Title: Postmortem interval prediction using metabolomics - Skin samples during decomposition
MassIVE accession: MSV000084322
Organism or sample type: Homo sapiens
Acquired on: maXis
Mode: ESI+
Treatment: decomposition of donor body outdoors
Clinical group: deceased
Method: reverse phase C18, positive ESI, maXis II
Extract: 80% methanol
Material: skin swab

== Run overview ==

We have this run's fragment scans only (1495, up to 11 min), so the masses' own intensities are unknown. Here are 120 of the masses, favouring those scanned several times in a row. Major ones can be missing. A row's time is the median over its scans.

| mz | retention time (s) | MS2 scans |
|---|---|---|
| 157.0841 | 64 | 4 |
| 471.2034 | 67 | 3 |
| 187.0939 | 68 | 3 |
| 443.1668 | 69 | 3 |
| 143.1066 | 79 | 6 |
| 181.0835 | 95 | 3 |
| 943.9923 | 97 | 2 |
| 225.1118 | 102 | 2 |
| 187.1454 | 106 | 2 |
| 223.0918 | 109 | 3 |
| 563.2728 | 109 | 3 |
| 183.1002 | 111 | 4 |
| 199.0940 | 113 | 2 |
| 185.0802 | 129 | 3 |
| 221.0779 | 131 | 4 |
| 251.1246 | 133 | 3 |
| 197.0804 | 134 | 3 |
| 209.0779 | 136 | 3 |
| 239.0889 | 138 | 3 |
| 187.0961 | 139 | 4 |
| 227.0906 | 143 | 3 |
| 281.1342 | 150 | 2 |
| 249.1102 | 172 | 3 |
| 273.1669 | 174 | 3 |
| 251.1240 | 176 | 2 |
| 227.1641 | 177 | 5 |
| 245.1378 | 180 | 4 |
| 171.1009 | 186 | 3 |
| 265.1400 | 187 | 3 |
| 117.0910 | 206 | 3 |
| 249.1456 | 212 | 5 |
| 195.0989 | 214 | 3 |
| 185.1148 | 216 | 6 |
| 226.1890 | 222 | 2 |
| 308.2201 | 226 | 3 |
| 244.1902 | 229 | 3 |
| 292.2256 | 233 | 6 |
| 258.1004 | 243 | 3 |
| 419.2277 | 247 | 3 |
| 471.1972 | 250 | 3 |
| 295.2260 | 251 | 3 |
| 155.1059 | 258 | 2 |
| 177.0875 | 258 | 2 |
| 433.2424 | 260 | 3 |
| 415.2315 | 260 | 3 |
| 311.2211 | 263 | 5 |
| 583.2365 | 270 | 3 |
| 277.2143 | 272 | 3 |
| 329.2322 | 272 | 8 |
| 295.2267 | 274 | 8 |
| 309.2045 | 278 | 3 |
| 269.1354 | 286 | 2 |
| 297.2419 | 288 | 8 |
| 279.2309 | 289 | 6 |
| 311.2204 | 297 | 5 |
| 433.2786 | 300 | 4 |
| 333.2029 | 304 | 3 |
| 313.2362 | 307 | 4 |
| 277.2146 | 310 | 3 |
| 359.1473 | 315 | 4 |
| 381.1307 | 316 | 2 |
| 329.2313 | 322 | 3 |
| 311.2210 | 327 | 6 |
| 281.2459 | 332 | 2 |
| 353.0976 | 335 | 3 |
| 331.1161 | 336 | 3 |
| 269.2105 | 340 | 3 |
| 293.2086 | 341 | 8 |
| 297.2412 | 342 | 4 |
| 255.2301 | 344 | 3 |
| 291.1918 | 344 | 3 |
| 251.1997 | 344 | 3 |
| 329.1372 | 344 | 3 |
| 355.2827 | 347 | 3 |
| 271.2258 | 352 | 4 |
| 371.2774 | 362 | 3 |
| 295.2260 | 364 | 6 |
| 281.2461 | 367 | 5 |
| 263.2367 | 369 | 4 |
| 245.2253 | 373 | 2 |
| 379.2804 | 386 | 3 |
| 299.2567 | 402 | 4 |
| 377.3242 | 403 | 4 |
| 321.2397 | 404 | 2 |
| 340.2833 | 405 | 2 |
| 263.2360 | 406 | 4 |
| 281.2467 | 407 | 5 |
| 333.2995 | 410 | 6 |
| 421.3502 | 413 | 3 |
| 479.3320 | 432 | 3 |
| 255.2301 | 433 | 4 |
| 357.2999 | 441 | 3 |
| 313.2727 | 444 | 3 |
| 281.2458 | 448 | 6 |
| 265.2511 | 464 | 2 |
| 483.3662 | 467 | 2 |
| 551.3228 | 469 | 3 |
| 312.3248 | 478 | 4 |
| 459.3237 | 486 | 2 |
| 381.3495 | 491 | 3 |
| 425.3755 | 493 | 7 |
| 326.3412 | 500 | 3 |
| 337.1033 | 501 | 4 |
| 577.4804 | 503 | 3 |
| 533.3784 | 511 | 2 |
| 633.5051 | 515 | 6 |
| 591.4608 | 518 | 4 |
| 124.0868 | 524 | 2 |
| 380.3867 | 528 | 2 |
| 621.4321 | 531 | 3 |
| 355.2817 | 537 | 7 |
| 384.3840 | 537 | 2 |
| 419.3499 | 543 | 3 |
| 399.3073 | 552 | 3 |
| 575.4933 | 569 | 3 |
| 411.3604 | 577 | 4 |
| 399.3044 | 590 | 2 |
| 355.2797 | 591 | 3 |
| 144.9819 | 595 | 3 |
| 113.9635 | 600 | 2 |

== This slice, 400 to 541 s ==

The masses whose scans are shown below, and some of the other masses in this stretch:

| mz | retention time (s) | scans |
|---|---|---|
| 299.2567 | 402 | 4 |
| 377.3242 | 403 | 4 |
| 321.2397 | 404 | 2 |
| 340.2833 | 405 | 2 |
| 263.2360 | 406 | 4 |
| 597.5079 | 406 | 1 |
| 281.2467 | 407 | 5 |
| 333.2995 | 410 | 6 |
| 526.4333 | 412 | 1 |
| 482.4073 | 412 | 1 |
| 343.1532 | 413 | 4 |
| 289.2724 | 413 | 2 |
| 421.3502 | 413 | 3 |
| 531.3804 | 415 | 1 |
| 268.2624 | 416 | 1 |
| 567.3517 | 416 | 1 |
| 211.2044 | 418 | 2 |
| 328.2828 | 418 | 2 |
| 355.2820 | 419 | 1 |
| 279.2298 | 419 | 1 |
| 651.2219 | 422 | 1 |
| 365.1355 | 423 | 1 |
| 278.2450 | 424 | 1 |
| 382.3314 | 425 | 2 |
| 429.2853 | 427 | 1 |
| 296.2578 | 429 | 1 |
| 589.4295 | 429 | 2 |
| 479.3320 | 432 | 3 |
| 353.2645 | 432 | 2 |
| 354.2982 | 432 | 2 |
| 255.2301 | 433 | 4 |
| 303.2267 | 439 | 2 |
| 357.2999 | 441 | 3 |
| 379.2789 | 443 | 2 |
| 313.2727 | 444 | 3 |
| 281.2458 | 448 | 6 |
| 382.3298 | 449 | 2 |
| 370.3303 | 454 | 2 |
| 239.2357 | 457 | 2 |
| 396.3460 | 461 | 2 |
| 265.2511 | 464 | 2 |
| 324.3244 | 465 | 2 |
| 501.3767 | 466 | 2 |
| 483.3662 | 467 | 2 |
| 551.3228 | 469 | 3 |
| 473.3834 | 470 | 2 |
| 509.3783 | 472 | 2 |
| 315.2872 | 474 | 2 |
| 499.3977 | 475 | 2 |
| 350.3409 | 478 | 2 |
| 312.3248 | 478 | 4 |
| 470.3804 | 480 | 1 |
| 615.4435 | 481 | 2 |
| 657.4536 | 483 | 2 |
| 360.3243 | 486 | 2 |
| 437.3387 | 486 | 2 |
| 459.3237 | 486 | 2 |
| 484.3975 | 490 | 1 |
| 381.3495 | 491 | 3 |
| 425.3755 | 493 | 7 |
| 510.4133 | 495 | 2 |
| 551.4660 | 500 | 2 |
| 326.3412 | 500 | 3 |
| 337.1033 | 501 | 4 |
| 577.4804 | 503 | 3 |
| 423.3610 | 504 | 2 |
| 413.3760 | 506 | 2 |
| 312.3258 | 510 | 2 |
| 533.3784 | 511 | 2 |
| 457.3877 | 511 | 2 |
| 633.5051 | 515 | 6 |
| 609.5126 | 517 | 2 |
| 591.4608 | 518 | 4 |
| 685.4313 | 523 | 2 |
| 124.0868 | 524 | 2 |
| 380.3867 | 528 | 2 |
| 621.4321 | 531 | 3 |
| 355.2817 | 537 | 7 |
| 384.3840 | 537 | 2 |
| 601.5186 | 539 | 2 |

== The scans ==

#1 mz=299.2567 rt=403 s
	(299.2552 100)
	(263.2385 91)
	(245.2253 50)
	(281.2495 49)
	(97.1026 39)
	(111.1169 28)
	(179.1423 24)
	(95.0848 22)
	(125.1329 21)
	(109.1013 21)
The ion is C18H35O3+.
Fragment ions:
- 299.2552 = C18H35O3+ (precursor)
- 281.2495 = C18H33O2+
- 263.2385 = C18H31O+
- 245.2253 = C18H29+
- 125.1329 = C9H17+
- 111.1169 = C8H15+
- 109.1013 = C8H13+
- 97.1026 = C7H13+
- 95.0848 = C7H11+

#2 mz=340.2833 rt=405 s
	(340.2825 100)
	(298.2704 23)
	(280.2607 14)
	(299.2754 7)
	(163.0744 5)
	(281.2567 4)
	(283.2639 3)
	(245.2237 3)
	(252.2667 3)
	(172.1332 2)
Tentative composition C20H38NO3+.

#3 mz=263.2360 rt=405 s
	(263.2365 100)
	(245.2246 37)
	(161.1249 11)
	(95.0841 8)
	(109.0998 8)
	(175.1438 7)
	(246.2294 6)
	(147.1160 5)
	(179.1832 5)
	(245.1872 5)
The ion is C18H31O+.
Fragment ions:
- 263.2365 = C18H31O+ (precursor)
- 245.2246 = C18H29+
- 147.1160 = C11H15+
- 109.0998 = C8H13+
- 95.0841 = C7H11+

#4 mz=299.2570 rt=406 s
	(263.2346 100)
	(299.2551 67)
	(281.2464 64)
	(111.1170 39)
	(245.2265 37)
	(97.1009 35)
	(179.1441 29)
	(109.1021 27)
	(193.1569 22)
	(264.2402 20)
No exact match. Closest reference: FA 18:2 ([M+H]+ 281.2475), shifted by +18.0106 (+H2O). 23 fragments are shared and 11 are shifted. Ion formula C18H35O3+. The scaffold is a hypothesis.
Fragment ions:
- 299.2551 = C18H35O3+ (precursor)
- 281.2464 = C18H33O2+
- 263.2346 = C18H31O+
- 245.2265 = C18H29+
- 111.1170 = C8H15+
- 109.1021 = C8H13+
- 97.1009 = C7H13+

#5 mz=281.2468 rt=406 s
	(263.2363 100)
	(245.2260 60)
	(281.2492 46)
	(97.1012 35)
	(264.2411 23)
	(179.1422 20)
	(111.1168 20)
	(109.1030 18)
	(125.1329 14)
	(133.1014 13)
The ion is C18H33O2+. Class: Fatty Acyls.
Fragment ions:
- 281.2492 = C18H33O2+ (precursor)
- 263.2363 = C18H31O+
- 245.2260 = C18H29+
- 179.1422 = C12H19O+
- 133.1014 = C10H13+
- 125.1329 = C9H17+
- 111.1168 = C8H15+
- 109.1030 = C8H13+
- 97.1012 = C7H13+

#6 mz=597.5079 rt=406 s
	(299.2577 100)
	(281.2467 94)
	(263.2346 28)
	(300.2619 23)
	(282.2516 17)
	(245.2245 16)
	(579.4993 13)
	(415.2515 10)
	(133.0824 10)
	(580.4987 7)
Tentative composition C36H69O6+.
Fragment ions:
- 579.4993 = C36H67O5+
- 299.2577 = C18H35O3+
- 281.2467 = C18H33O2+
- 263.2346 = C18H31O+
- 245.2245 = C18H29+

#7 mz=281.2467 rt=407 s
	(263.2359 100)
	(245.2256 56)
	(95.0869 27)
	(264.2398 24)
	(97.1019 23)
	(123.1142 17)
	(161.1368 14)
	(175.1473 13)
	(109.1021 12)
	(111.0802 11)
The ion is C18H33O2+.
Fragment ions:
- 263.2359 = C18H31O+
- 245.2256 = C18H29+
- 111.0802 = C7H11O+
- 109.1021 = C8H13+
- 97.1019 = C7H13+
- 95.0869 = C7H11+

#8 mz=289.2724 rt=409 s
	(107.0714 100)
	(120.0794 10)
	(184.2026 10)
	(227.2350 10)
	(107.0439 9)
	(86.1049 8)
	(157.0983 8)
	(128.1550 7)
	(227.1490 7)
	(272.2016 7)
Formula candidates: C17H37O3+, score 0.10. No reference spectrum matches.

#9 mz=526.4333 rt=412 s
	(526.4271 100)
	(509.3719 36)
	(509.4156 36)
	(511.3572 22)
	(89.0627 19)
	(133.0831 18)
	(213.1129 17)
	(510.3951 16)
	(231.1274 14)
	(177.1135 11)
Tentative composition C27H60NO8+. This scan alone may not settle the call.

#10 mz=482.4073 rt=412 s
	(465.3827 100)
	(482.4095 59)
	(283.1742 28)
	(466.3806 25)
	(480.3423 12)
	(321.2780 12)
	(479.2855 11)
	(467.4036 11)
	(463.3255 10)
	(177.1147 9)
Ion C25H56NO7+, likely [M+NH4]+ of C25H52O7; structure open. Class: Organooxygen compounds. This scan alone may not settle the call.
Fragment ions:
- 482.4095 = C25H56NO7+ (precursor)
- 465.3827 = C25H53O7+
- 283.1742 = C12H27O7+
Ranked candidates for C25H52O7 [M+NH4]+:
- CCCCCCCCCCCCCOCCOCCOCCOCCOCCOCCO: 27%
- CC(C)CCCCCCCCCCOCCOCCOCCOCCOCCOCCO: 12%
- not listed: 61%

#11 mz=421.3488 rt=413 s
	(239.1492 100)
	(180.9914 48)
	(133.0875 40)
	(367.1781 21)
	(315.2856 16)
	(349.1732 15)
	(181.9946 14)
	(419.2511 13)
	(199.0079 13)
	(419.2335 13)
Ion C23H49O6+, likely [M+H]+ of C23H48O6; structure open. This scan alone may not settle the call.
Fragment ions:
- 239.1492 = C10H23O6+
Ranked candidates for C23H48O6 [M+H]+:
- 2-[2-[2-[2-(2-tridecoxyethoxy)ethoxy]ethoxy]ethoxy]ethanol, CCCCCCCCCCCCCOCCOCCOCCOCCOCCO: 31%
- CC(C)CCCCCCCCCCOCCOCCOCCOCCOCCO: 3%
- CCCCCCCCC(CCCC)OCCOCCOCCOCCOCCO: 3%
- CCCCCCCOCCOCCOCCOCCOCCOCCCCCC: 3%
- not listed: 60%

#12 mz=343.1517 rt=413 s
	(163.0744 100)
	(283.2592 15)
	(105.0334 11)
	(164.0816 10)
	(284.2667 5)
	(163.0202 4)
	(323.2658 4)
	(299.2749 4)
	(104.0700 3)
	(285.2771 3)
[M+H]+ of C20H22O5; best candidate, uncertain: Di(propylene glycol) dibenzoate, CC(COCC(C)OC(=O)c1ccccc1)OC(=O)c1ccccc1. This scan alone may not settle the call.
Fragment ions:
- 163.0744 = C10H11O2+
- 105.0334 = C7H5O+
Ranked candidates for C20H22O5 [M+H]+:
- Di(propylene glycol) dibenzoate, CC(COCC(C)OC(=O)c1ccccc1)OC(=O)c1ccccc1: 59%
- 2-(2-benzoyloxypropoxy)propyl benzoate, CC(COC(=O)c1ccccc1)OCC(C)OC(=O)c1ccccc1: 5%
- 3-(2-benzoyloxypropoxy)propyl benzoate, CC(COCCCOC(=O)c1ccccc1)OC(=O)c1ccccc1: 3%
- not listed: 33%

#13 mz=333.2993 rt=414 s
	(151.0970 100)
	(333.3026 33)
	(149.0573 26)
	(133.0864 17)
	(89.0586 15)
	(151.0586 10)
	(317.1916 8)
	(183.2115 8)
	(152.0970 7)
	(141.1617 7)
Ion C19H41O4+, likely [M+H]+ of C19H40O4; structure open. Class: Organooxygen compounds.
Fragment ions:
- 333.3026 = C19H41O4+ (precursor)
- 183.2115 = C13H27+
- 151.0970 = C6H15O4+
Ranked candidates for C19H40O4 [M+H]+:
- 2-[2-(2-tridecoxyethoxy)ethoxy]ethanol, CCCCCCCCCCCCCOCCOCCOCCO: 44%
- 2-[2-[2-(11-methyldodecoxy)ethoxy]ethoxy]ethanol, CC(C)CCCCCCCCCCOCCOCCOCCO: 4%
- 2-[2-(2-tridecan-6-yloxyethoxy)ethoxy]ethanol, CCCCCCCC(CCCCC)OCCOCCOCCO: 3%
- 1-[2-[2-(2-hexoxyethoxy)ethoxy]ethoxy]heptane, CCCCCCCOCCOCCOCCOCCCCCC: 3%
- 2-[2-(2-tridecan-5-yloxyethoxy)ethoxy]ethanol, CCCCCCCCC(CCCC)OCCOCCOCCO: 3%
- not listed: 43%

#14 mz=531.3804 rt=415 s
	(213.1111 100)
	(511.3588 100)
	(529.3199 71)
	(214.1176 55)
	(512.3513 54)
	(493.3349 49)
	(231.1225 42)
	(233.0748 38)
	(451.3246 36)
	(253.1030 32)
Tentative composition C27H56NaO8+. Another ion of the same compound would help confirm this.

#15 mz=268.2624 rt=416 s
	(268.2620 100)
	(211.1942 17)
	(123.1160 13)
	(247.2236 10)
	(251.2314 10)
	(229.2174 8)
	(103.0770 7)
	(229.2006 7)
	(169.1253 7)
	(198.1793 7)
Tentative composition C17H34NO+.

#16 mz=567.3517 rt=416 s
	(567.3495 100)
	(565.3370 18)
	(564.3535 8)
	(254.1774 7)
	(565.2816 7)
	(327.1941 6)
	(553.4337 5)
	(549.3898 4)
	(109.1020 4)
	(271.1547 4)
Tentative composition C29H52NaO9+. Another ion of the same compound would help confirm this.

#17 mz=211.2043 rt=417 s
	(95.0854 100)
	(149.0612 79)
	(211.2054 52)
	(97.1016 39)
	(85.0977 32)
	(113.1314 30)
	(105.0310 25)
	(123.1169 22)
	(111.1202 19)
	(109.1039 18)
The ion is C14H27O+. This scan alone may not settle the call.

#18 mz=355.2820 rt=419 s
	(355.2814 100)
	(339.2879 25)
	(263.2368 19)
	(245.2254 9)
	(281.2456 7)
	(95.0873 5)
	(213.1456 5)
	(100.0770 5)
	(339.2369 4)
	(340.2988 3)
Tentative composition C21H39O4+.

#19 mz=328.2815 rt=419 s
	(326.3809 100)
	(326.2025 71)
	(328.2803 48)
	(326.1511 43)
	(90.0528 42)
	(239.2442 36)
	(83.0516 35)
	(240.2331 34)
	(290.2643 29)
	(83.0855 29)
Tentative composition C19H38NO3+. This scan alone may not settle the call. Some main peaks are unassigned, so the spectrum may be mixed.

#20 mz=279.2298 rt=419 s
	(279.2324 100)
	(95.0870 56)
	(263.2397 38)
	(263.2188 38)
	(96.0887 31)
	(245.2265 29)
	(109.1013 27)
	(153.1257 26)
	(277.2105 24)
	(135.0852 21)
The ion is C18H31O2+. This scan alone may not settle the call. Some main peaks are unassigned, so the spectrum may be mixed.

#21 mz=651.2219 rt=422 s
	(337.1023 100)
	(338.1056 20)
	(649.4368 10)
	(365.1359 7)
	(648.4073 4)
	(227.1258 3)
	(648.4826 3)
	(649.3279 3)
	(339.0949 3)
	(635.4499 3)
The ion is C36H36NaO10+. This scan alone may not settle the call.

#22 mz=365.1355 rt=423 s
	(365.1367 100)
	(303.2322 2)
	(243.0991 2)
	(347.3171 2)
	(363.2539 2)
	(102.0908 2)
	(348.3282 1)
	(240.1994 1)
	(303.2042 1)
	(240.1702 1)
Tentative composition C20H22NaO5+. Another ion of the same compound would help confirm this.

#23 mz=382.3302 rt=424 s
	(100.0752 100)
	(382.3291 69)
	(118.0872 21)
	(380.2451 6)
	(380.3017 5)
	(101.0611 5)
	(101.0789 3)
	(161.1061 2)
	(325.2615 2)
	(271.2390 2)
A weak lead: FA 18:1 amide of valine, C23H43NO3, [M+H]+.
Fragment ions:
- 382.3291 = C23H44NO3+ (precursor)
- 118.0872 = C5H12NO2+
- 101.0611 = C5H9O2+
- 100.0752 = C5H10NO+

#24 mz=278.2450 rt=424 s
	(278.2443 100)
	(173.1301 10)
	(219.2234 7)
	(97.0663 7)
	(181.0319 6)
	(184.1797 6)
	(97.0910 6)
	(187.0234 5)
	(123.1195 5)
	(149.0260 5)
Tentative composition C16H33NNaO+. Another ion of the same compound would help confirm this.

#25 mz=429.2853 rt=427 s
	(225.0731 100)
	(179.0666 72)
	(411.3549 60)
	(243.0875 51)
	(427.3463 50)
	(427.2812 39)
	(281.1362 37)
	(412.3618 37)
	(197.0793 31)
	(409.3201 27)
Tentative composition C23H41O7+. This scan alone may not settle the call. Some main peaks are unassigned, so the spectrum may be mixed.

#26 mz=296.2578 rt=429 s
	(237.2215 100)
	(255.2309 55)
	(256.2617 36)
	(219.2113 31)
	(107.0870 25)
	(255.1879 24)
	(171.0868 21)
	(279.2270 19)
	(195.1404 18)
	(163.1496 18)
The ion is C18H34NO2+.
Fragment ions:
- 255.2309 = C16H31O2+
- 237.2215 = C16H29O+
- 219.2113 = C16H27+
- 163.1496 = C12H19+
- 107.0870 = C8H11+

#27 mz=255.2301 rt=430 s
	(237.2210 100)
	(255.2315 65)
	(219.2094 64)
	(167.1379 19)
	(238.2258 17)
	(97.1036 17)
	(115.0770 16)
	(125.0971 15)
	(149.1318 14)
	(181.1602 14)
The ion is C16H31O2+.
Fragment ions:
- 255.2315 = C16H31O2+ (precursor)
- 237.2210 = C16H29O+
- 219.2094 = C16H27+
- 181.1602 = C12H21O+
- 125.0971 = C8H13O+
- 115.0770 = C6H11O2+

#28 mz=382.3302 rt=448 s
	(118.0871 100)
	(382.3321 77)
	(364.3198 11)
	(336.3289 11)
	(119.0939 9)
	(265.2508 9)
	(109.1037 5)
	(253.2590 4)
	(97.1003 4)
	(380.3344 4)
Ion C23H44NO3+, likely [M+H]+ of C23H43NO3; structure open. Class: Carboxylic acids and derivatives.
Fragment ions:
- 382.3321 = C23H44NO3+ (precursor)
- 364.3198 = C23H42NO2+
- 336.3289 = C22H42NO+
- 265.2508 = C18H33O+
- 118.0871 = C5H12NO2+
- 97.1003 = C7H13+

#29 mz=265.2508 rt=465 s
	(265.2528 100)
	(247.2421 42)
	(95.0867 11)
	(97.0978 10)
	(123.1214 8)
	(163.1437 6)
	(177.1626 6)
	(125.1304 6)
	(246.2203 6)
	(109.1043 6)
The ion is C18H33O+. Possibly formed in the source.
Fragment ions:
- 265.2528 = C18H33O+ (precursor)
- 247.2421 = C18H31+
- 177.1626 = C13H21+
- 95.0867 = C7H11+

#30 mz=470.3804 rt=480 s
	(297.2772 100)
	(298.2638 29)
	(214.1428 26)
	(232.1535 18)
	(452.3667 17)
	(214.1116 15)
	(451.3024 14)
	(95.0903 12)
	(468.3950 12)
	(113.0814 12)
Formula: undetermined. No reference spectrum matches.

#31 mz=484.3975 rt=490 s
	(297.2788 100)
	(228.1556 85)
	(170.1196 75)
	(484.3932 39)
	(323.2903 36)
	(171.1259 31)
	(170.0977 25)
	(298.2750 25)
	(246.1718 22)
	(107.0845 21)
Tentative composition C28H54NO5+.
Fragment ions:
- 298.2750 = C18H36NO2+
- 297.2788 = C19H37O2+
- 246.1718 = C12H24NO4+
- 170.0977 = C12H12N+
- 107.0845 = C8H11+

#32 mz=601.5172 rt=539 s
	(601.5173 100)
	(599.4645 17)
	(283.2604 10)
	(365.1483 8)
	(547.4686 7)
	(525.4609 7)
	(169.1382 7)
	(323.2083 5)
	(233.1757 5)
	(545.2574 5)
Formula: undetermined. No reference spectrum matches.

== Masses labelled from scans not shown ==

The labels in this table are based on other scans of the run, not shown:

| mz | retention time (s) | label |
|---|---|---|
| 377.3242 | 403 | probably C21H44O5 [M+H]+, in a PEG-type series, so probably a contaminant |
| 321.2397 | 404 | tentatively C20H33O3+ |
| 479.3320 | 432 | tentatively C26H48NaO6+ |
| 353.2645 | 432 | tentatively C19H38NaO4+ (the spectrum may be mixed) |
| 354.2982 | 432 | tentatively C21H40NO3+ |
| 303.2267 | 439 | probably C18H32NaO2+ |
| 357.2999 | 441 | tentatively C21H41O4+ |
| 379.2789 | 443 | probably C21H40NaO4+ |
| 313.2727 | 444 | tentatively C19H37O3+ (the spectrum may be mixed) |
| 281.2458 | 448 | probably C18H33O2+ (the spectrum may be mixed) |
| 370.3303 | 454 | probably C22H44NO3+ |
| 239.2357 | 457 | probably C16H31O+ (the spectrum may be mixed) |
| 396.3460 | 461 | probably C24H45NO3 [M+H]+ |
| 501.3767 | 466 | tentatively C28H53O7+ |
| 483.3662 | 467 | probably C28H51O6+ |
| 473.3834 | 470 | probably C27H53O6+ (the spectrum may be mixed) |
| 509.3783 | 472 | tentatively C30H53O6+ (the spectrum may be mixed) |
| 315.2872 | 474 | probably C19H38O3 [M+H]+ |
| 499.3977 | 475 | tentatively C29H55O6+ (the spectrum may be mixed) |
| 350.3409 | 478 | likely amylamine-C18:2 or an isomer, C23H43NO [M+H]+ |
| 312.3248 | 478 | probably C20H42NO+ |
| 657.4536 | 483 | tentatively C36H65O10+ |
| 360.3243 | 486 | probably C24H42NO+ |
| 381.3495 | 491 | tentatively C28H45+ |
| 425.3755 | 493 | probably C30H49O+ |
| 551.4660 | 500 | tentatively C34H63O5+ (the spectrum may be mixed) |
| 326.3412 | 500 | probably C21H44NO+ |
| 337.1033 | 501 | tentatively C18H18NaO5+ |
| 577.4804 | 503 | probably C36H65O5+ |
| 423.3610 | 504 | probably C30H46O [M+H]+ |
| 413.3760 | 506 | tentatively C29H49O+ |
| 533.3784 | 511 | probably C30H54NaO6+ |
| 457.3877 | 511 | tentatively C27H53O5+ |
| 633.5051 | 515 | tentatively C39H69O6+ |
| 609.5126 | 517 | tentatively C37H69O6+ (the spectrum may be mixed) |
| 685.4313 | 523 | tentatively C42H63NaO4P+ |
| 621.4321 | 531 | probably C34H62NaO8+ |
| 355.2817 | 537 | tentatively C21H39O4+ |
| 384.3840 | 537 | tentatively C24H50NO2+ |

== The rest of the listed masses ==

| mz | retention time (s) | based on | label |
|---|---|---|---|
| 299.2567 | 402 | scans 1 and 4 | C18H35O3+ |
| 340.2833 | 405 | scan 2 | tentatively C20H38NO3+ |
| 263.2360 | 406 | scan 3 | C18H31O+ |
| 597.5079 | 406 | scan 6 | tentatively C36H69O6+ |
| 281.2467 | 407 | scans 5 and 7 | C18H33O2+ |
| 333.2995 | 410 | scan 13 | probably C19H40O4 [M+H]+, in a PEG-type series, so probably a contaminant |
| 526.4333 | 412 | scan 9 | tentatively C27H60NO8+ |
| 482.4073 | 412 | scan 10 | probably C25H52O7 [M+NH4]+ |
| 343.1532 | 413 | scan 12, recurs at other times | tentatively Di(propylene glycol) dibenzoate, C20H22O5 [M+H]+, usually a lab contaminant (perhaps background, or a peak's tail) |
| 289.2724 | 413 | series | probably a PEG-type polymer or detergent, in a series 44.026 Da apart in neutral mass |
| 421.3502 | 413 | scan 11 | probably C23H48O6 [M+H]+, in a PEG-type series, so probably a contaminant |
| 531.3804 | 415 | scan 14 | tentatively C27H56NaO8+ |
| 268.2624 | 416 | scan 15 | tentatively C17H34NO+ |
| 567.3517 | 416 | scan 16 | tentatively C29H52NaO9+ |
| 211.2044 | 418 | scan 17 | probably C14H27O+ |
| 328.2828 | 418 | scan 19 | tentatively C19H38NO3+ (the spectrum may be mixed) |
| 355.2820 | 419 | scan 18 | tentatively C21H39O4+ |
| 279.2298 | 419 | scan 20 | probably C18H31O2+ (the spectrum may be mixed) |
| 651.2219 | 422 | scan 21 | probably C36H36NaO10+ |
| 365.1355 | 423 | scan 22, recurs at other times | tentatively C20H22NaO5+ (perhaps background, or a peak's tail) |
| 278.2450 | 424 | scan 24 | tentatively C16H33NNaO+ |
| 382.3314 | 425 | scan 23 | tentatively FA 18:1 amide of valine, C23H43NO3 [M+H]+ |
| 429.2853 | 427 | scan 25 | tentatively C23H41O7+ (the spectrum may be mixed) |
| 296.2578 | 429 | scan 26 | C18H34NO2+ |
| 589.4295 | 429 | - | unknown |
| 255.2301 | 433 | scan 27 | C16H31O2+ |
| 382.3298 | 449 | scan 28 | probably C23H43NO3 [M+H]+ |
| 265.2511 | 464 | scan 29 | C18H33O+ |
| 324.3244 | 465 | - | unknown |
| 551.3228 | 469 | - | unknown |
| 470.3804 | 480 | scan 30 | unknown |
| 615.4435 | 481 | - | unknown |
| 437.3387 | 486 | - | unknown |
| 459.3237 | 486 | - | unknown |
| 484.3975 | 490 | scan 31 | tentatively C28H54NO5+ |
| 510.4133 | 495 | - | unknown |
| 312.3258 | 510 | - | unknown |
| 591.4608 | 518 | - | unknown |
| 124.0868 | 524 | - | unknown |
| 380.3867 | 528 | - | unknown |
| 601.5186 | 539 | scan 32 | unknown |